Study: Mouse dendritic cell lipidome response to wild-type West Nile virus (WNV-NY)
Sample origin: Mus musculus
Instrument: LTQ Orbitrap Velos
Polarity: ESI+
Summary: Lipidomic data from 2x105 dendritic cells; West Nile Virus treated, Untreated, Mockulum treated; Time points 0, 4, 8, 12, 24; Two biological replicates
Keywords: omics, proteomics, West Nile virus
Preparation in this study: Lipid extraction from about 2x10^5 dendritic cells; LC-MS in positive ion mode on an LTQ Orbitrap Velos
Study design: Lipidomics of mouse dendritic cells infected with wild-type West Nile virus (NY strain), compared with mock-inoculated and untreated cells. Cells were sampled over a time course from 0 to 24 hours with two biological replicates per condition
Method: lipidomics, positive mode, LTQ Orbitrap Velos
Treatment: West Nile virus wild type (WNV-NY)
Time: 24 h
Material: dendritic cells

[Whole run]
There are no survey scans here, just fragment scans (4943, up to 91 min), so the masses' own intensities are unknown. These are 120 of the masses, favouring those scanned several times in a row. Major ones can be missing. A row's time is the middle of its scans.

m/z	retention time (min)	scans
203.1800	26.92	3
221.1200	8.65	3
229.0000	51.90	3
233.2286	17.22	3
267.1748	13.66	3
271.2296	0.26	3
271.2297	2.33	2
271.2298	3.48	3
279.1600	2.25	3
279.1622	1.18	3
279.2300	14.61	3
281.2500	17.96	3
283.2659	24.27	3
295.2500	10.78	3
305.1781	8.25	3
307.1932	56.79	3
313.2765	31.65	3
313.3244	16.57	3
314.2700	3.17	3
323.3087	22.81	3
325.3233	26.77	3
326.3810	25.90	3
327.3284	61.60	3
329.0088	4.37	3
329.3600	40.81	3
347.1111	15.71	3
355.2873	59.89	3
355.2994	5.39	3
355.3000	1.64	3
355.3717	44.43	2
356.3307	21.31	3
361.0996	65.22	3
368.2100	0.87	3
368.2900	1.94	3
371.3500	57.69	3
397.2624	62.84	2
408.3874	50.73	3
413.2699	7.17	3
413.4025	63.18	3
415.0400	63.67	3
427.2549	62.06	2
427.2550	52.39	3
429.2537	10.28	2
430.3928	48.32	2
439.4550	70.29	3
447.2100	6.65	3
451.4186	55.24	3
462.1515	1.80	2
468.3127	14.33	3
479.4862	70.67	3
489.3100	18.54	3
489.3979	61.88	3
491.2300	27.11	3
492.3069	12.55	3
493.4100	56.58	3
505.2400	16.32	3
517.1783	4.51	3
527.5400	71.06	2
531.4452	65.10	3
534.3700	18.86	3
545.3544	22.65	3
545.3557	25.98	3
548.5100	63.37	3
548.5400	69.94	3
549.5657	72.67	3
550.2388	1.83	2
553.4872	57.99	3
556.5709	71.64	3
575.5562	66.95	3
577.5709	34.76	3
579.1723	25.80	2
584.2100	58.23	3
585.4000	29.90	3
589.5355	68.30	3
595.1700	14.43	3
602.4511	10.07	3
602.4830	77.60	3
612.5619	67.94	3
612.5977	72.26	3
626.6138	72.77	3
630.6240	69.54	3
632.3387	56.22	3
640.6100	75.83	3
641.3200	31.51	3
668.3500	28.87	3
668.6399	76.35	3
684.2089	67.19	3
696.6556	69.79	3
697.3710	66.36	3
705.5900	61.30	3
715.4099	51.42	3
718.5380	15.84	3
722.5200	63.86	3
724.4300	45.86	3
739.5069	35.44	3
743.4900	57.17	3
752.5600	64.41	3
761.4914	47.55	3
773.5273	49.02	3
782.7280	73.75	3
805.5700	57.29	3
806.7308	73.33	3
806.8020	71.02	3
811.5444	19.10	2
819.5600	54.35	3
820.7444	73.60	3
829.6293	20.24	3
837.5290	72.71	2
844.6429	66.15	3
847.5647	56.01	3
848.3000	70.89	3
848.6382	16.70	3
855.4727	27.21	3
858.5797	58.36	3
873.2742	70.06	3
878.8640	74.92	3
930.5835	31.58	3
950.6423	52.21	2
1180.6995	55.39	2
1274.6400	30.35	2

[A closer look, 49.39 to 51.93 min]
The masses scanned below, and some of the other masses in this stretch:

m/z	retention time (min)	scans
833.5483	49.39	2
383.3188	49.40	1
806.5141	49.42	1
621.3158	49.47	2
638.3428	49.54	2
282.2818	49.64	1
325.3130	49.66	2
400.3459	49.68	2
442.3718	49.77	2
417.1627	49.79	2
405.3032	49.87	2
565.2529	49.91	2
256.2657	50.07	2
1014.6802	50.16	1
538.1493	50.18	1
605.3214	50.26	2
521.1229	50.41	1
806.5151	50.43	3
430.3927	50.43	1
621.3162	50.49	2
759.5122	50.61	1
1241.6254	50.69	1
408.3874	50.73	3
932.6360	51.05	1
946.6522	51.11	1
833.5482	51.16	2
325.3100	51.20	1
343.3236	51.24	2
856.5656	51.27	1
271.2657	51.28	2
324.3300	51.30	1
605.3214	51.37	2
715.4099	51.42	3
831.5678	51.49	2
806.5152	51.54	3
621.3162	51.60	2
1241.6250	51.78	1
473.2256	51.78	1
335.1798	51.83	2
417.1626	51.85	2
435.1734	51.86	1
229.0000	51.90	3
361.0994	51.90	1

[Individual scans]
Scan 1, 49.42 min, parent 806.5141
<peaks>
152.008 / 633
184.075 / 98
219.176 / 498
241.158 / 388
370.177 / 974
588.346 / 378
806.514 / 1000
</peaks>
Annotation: Tentatively CC(C)Cc1cc(Cn2c(=O)n(Cc3cc(CC(C)C)c(O)c(C(C)(C)C)c3)c(=O)n(Cc3cc(CC(C)C)c(O)c(C(C)(C)C)c3)c2=O)cc(C(C)(C)C)c1O or a related isomer (C48H69N3O6, [M+Na]+). Confidence 0.51. Class: Benzene and substituted derivatives.
Peak assignments: m/z 152.008 C3H3N3NaO3+ | m/z 184.075 C10H11NNaO+ | m/z 219.176 C15H23O+ | m/z 241.158 C15H22NaO+ | m/z 370.177 C18H25N3NaO4+ | m/z 588.346 C33H47N3NaO5+ | m/z 806.514 C48H69N3NaO6+ (precursor)

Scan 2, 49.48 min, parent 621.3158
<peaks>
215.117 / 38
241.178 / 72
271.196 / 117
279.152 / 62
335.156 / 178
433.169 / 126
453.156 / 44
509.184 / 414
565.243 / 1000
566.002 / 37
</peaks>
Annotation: Composition C33H51O7P2+; not identified further. This scan alone may not settle the call.

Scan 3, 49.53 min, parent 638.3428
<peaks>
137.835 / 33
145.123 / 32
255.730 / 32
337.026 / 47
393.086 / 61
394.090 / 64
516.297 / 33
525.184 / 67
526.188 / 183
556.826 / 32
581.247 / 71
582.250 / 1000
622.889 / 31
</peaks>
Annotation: Ion formula probably C33H54NO7P2+. This ion alone may not settle the call. Much of the strong signal is not assigned to this ion.

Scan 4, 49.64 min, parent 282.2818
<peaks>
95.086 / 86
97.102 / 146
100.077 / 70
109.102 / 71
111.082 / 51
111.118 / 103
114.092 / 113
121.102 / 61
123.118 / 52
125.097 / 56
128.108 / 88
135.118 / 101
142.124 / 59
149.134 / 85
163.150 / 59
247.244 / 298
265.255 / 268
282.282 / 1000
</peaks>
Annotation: Tentatively the lipid FA 18:1 amide (C18H35NO, [M+H]+). Confidence 0.53.
Peak assignments: m/z 95.086 C7H11+ | m/z 97.102 C7H13+ | m/z 100.077 C5H10NO+ | m/z 109.102 C8H13+ | m/z 111.082 C7H11O+ | m/z 111.118 C8H15+ | m/z 114.092 C6H12NO+ | m/z 121.102 C9H13+ | m/z 123.118 C9H15+ | m/z 125.097 C8H13O+ | m/z 128.108 C7H14NO+ | m/z 135.118 C10H15+ | m/z 142.124 C8H16NO+ | m/z 149.134 C11H17+ | m/z 247.244 C18H31+ | m/z 265.255 C18H33O+ | m/z 282.282 C18H36NO+ (precursor)

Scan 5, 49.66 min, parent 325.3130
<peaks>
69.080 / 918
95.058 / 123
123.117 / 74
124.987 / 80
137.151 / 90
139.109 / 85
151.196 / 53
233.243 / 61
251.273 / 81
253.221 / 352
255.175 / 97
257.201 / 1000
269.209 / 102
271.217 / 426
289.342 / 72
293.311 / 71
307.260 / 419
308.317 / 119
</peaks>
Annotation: Composition C21H41O2+; not identified further. This scan alone may not settle the call. Much of the strong signal is not assigned to this ion.

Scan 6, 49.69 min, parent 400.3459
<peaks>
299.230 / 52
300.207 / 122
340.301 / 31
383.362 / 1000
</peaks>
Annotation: Ion formula probably C23H46NO4+. Much of the strong signal is not assigned to this ion.

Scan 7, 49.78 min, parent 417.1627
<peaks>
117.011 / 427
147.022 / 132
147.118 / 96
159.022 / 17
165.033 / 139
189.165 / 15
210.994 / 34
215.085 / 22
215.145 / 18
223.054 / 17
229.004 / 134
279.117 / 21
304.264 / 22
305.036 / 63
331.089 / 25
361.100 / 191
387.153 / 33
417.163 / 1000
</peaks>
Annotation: Tentatively CC(C)(C)c1ccc(OP2OCC3(COP(O)OC3)CO2)c(C(C)(C)C)c1 or a related isomer (C19H30O6P2, [M+H]+). Confidence 0.52.
Ranked candidates for C19H30O6P2 [M+H]+: 0.35 CC(C)(C)c1ccc(OP2OCC3(COP(O)OC3)CO2)c(C(C)(C)C)c1 | 0.03 CC(C)(C)c1cccc(C(C)(C)C)c1OP1OCC2(COP(O)OC2)CO1 (in silico) | 0.62 other
Peak assignments: m/z 147.022 C5H8O3P+ | m/z 147.118 C11H15+ | m/z 210.994 C5H9O5P2+ | m/z 215.085 C10H16O3P+ | m/z 215.145 C15H19O+ | m/z 223.054 C11H12O3P+ | m/z 229.004 C5H11O6P2+ | m/z 279.117 C15H20O3P+ | m/z 305.036 C11H15O6P2+ | m/z 331.089 C14H21O5P2+ | m/z 361.100 C15H23O6P2+ | m/z 387.153 C18H29O5P2+ | m/z 417.163 C19H31O6P2+ (precursor)

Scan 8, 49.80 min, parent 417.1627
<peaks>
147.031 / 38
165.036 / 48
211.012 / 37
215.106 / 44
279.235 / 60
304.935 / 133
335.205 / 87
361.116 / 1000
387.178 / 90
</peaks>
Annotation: Composition C19H31O6P2+; not identified further. This scan alone may not settle the call. Much of the strong signal is not assigned to this ion.

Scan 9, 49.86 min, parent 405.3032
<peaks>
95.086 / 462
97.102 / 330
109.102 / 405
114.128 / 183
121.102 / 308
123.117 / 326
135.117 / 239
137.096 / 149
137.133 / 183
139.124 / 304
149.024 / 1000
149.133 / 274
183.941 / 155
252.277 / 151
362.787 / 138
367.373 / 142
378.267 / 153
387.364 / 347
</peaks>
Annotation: Low-mass fragments fit 139.124 C8H15N2+, 123.117 C9H15+, 121.102 C9H13+, 114.128 C7H16N+, 109.102 C8H13+, 97.102 C7H13+, 95.086 C7H11+.

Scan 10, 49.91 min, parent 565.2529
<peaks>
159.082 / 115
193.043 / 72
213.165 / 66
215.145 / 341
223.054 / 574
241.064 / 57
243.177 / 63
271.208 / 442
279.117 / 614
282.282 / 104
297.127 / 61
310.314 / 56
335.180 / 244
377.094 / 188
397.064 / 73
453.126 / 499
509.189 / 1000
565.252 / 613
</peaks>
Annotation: Ion formula probably C29H43O7P2+. Confidence 0.58.
Peak assignments: m/z 159.082 C11H11O+ | m/z 213.165 C16H21+ | m/z 215.145 C15H19O+ | m/z 223.054 C11H12O3P+ | m/z 241.064 C11H14O4P+ | m/z 243.177 C17H23O+ | m/z 271.208 C19H27O+ | m/z 279.117 C15H20O3P+ | m/z 297.127 C15H22O4P+ | m/z 335.180 C19H28O3P+ | m/z 377.094 C15H23O7P2+ | m/z 397.064 C17H19O7P2+ | m/z 453.126 C21H27O7P2+ | m/z 509.189 C25H35O7P2+ | m/z 565.252 C29H43O7P2+ (precursor)

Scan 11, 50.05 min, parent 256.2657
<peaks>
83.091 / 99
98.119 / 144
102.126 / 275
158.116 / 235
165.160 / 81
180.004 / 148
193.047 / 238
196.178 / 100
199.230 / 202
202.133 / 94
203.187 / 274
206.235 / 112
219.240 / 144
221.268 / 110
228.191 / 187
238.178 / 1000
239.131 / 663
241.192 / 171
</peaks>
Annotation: Composition C16H34NO+; not identified further. May be an in-source fragment. Much of the strong signal is not assigned to this ion.

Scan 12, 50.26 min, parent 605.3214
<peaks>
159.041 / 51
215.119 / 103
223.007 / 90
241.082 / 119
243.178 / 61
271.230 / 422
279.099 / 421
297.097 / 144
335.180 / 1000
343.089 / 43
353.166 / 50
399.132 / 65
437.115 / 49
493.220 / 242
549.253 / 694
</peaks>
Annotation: Composition C33H51O6P2+; not identified further. This scan alone may not settle the call.

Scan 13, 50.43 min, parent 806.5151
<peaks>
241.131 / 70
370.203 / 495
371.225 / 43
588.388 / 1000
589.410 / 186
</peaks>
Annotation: Likely formula C48H69N3O6 ([M+Na]+, ion C48H69N3NaO6+). Confidence 0.75. Class: Benzene and substituted derivatives. This scan alone may not settle the call.
Peak assignments: m/z 371.225 C23H31O4+ | m/z 589.410 C42H53O2+

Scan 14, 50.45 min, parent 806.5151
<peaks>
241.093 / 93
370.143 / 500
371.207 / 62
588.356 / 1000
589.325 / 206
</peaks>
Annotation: Ion formula probably C48H69N3NaO6+. This scan alone may not settle the call.

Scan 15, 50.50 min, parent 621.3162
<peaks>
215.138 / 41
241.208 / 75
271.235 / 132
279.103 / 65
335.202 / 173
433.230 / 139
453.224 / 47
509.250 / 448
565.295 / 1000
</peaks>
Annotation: Composition C33H51O7P2+; not identified further. This scan alone may not settle the call. Much of the strong signal is not assigned to this ion.

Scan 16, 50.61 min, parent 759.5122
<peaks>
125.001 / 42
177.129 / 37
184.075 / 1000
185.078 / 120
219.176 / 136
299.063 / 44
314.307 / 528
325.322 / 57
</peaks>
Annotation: Formula candidates: C36H77N2O10P2+ 0.25.

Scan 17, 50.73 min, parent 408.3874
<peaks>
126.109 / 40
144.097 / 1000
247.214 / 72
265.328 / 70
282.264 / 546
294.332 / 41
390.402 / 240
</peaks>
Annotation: Composition C26H50NO2+; not identified further. This scan alone may not settle the call. Much of the strong signal is not assigned to this ion.

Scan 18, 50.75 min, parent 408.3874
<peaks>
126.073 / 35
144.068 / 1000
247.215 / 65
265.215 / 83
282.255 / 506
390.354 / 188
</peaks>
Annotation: Composition C26H50NO2+; not identified further. This scan alone may not settle the call. Much of the strong signal is not assigned to this ion.

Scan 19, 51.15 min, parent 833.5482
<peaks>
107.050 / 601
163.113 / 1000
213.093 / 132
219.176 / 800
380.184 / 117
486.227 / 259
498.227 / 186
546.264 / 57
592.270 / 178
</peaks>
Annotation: Low-mass fragments fit 163.113 C11H15O+, 107.050 C7H7O+.

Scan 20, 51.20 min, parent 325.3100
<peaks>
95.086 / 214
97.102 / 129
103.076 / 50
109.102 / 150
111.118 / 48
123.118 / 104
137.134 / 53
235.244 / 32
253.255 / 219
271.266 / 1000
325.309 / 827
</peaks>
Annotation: Low-mass fragments fit 137.134 C10H17+, 123.118 C9H15+, 109.102 C8H13+, 103.076 C5H11O2+, 97.102 C7H13+, 95.086 C7H11+.

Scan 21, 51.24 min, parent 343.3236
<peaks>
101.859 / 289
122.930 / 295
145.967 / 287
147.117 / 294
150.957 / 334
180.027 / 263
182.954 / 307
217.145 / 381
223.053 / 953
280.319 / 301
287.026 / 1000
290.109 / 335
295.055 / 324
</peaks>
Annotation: Ion formula probably C21H43O3+. This scan alone may not settle the call.

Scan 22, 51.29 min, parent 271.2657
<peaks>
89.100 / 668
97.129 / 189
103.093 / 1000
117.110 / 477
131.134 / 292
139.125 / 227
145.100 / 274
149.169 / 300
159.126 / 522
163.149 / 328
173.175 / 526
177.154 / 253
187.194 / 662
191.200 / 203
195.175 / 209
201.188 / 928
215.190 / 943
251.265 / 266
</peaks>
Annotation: Ion formula probably C17H35O2+. Much of the strong signal is not assigned to this ion.

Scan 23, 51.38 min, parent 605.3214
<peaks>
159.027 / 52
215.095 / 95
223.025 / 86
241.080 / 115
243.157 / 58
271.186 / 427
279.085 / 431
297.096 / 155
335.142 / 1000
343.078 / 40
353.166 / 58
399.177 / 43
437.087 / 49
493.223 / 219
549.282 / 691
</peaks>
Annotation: Composition C33H51O6P2+; not identified further. This scan alone may not settle the call.

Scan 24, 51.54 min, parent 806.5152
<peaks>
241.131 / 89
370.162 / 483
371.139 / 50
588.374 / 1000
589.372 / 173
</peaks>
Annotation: Likely formula C48H69N3O6 ([M+Na]+, ion C48H69N3NaO6+). Confidence 0.75. Class: Benzene and substituted derivatives. This scan alone may not settle the call.
Peak assignments: m/z 370.162 C28H20N+ | m/z 371.139 C21H20N2NaO3+ | m/z 588.374 C37H50NO5+

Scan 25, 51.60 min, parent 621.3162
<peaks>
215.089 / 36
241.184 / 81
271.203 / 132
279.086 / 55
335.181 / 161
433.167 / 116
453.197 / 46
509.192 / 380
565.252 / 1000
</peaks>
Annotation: Likely formula C33H50O7P2 ([M+H]+, ion C33H51O7P2+). Confidence 0.89. Class: Benzene and substituted derivatives. This scan alone may not settle the call.
Ranked candidates for C33H50O7P2 [M+H]+: 0.29 CC(C)(C)c1ccc(OP2OCC3(CO2)COP(=O)(Oc2ccc(C(C)(C)C)cc2C(C)(C)C)OC3)c(C(C)(C)C)c1 | 0.03 CC(C)(C)c1ccc(OP2(=O)OCC3(CO2)COP(=O)(c2ccc(C(C)(C)C)cc2C(C)(C)C)OC3)c(C(C)(C)C)c1 (in silico) | 0.68 other
Peak assignments: m/z 565.252 C29H43O7P2+

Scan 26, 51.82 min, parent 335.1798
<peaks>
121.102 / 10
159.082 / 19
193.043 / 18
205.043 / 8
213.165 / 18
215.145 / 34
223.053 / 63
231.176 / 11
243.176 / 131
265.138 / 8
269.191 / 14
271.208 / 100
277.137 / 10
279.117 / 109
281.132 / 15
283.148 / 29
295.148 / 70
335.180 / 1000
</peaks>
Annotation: Neutral losses: C4H8 to 279.117. Low-mass fragments fit 121.102 C9H13+. Formula candidates: C20H28ClO2+ 0.42.

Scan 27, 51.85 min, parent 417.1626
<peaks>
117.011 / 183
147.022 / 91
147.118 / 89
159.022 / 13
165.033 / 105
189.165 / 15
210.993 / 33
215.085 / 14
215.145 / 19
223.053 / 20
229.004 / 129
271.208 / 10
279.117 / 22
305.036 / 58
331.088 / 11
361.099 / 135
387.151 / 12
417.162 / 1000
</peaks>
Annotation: Tentatively CC(C)(C)c1ccc(OP2OCC3(COP(O)OC3)CO2)c(C(C)(C)C)c1 or a related isomer (C19H30O6P2, [M+H]+). Confidence 0.52.
Ranked candidates for C19H30O6P2 [M+H]+: 0.35 CC(C)(C)c1ccc(OP2OCC3(COP(O)OC3)CO2)c(C(C)(C)C)c1 | 0.03 CC(C)(C)c1cccc(C(C)(C)C)c1OP1OCC2(COP(O)OC2)CO1 (in silico) | 0.62 other
Peak assignments: m/z 147.022 C5H8O3P+ | m/z 147.118 C11H15+ | m/z 159.022 C6H8O3P+ | m/z 189.165 C14H21+ | m/z 210.993 C5H9O5P2+ | m/z 215.085 C10H16O3P+ | m/z 215.145 C15H19O+ | m/z 223.053 C11H12O3P+ | m/z 229.004 C5H11O6P2+ | m/z 279.117 C15H20O3P+ | m/z 305.036 C11H15O6P2+ | m/z 331.088 C14H21O5P2+ | m/z 361.099 C15H23O6P2+ | m/z 387.151 C18H29O5P2+ | m/z 417.162 C19H31O6P2+ (precursor)

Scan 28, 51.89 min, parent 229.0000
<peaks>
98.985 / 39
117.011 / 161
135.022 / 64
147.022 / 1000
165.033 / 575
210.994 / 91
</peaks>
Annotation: Probably not a sample metabolite as such: calcium adduct ion, CaC3H8N3O5Na+. Confidence 0.56.

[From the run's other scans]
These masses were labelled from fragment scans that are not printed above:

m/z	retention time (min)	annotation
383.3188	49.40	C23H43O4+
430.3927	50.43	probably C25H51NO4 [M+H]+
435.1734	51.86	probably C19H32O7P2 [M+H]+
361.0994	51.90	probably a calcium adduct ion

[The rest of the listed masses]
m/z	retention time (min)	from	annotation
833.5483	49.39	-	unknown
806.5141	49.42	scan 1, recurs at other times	tentatively CC(C)Cc1cc(Cn2c(=O)n(Cc3cc(CC(C)C)c(O)c(C(C)(C)C)c3)c(=O)n(Cc3cc(CC(C)C)c(O)c(C(C)(C)C)c3)c2=O)cc(C(C)(C)C)c1O or an isomer, C48H69N3O6 [M+Na]+, usually a lab contaminant (perhaps background, or a peak's tail)
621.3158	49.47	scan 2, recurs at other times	probably C33H51O7P2+ (perhaps background, or a peak's tail)
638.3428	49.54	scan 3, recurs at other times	tentatively C33H54NO7P2+ (the spectrum may be mixed) (perhaps background, or a peak's tail)
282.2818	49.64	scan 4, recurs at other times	tentatively FA 18:1 amide, C18H35NO [M+H]+, usually a lab contaminant (perhaps background, or a peak's tail)
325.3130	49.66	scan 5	probably C21H41O2+ (the spectrum may be mixed)
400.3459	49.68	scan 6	tentatively C23H46NO4+ (the spectrum may be mixed)
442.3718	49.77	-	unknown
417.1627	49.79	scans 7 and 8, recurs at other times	tentatively CC(C)(C)c1ccc(OP2OCC3(COP(O)OC3)CO2)c(C(C)(C)C)c1 or an isomer, C19H30O6P2 [M+H]+, usually a lab contaminant (perhaps background, or a peak's tail)
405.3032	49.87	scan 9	unknown
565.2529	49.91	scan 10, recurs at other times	tentatively C29H43O7P2+ (perhaps background, or a peak's tail)
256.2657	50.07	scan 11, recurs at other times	probably C16H34NO+ (the spectrum may be mixed) (perhaps background, or a peak's tail)
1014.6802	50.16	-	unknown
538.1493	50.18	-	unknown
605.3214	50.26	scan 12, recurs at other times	probably C33H51O6P2+ (perhaps background, or a peak's tail)
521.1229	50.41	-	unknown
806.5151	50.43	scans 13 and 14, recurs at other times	probably C48H69N3O6 [M+Na]+ (perhaps background, or a peak's tail)
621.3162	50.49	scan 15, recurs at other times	probably C33H51O7P2+ (the spectrum may be mixed) (perhaps background, or a peak's tail)
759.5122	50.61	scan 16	unknown
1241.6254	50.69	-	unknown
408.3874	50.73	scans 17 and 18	probably C26H50NO2+ (the spectrum may be mixed)
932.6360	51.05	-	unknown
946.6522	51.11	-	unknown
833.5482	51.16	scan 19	unknown
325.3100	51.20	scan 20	unknown
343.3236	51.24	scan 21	tentatively C21H43O3+
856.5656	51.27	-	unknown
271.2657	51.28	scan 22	tentatively C17H35O2+ (the spectrum may be mixed)
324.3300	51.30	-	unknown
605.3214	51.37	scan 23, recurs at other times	probably C33H51O6P2+ (perhaps background, or a peak's tail)
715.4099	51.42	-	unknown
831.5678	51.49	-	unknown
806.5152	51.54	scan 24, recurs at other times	probably C48H69N3O6 [M+Na]+ (perhaps background, or a peak's tail)
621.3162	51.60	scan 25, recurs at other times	probably C33H50O7P2 [M+H]+ (perhaps background, or a peak's tail)
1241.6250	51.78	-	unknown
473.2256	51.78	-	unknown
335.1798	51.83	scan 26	unknown
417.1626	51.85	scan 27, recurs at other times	tentatively CC(C)(C)c1ccc(OP2OCC3(COP(O)OC3)CO2)c(C(C)(C)C)c1 or an isomer, C19H30O6P2 [M+H]+, usually a lab contaminant (perhaps background, or a peak's tail)
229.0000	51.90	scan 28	probably a calcium adduct ion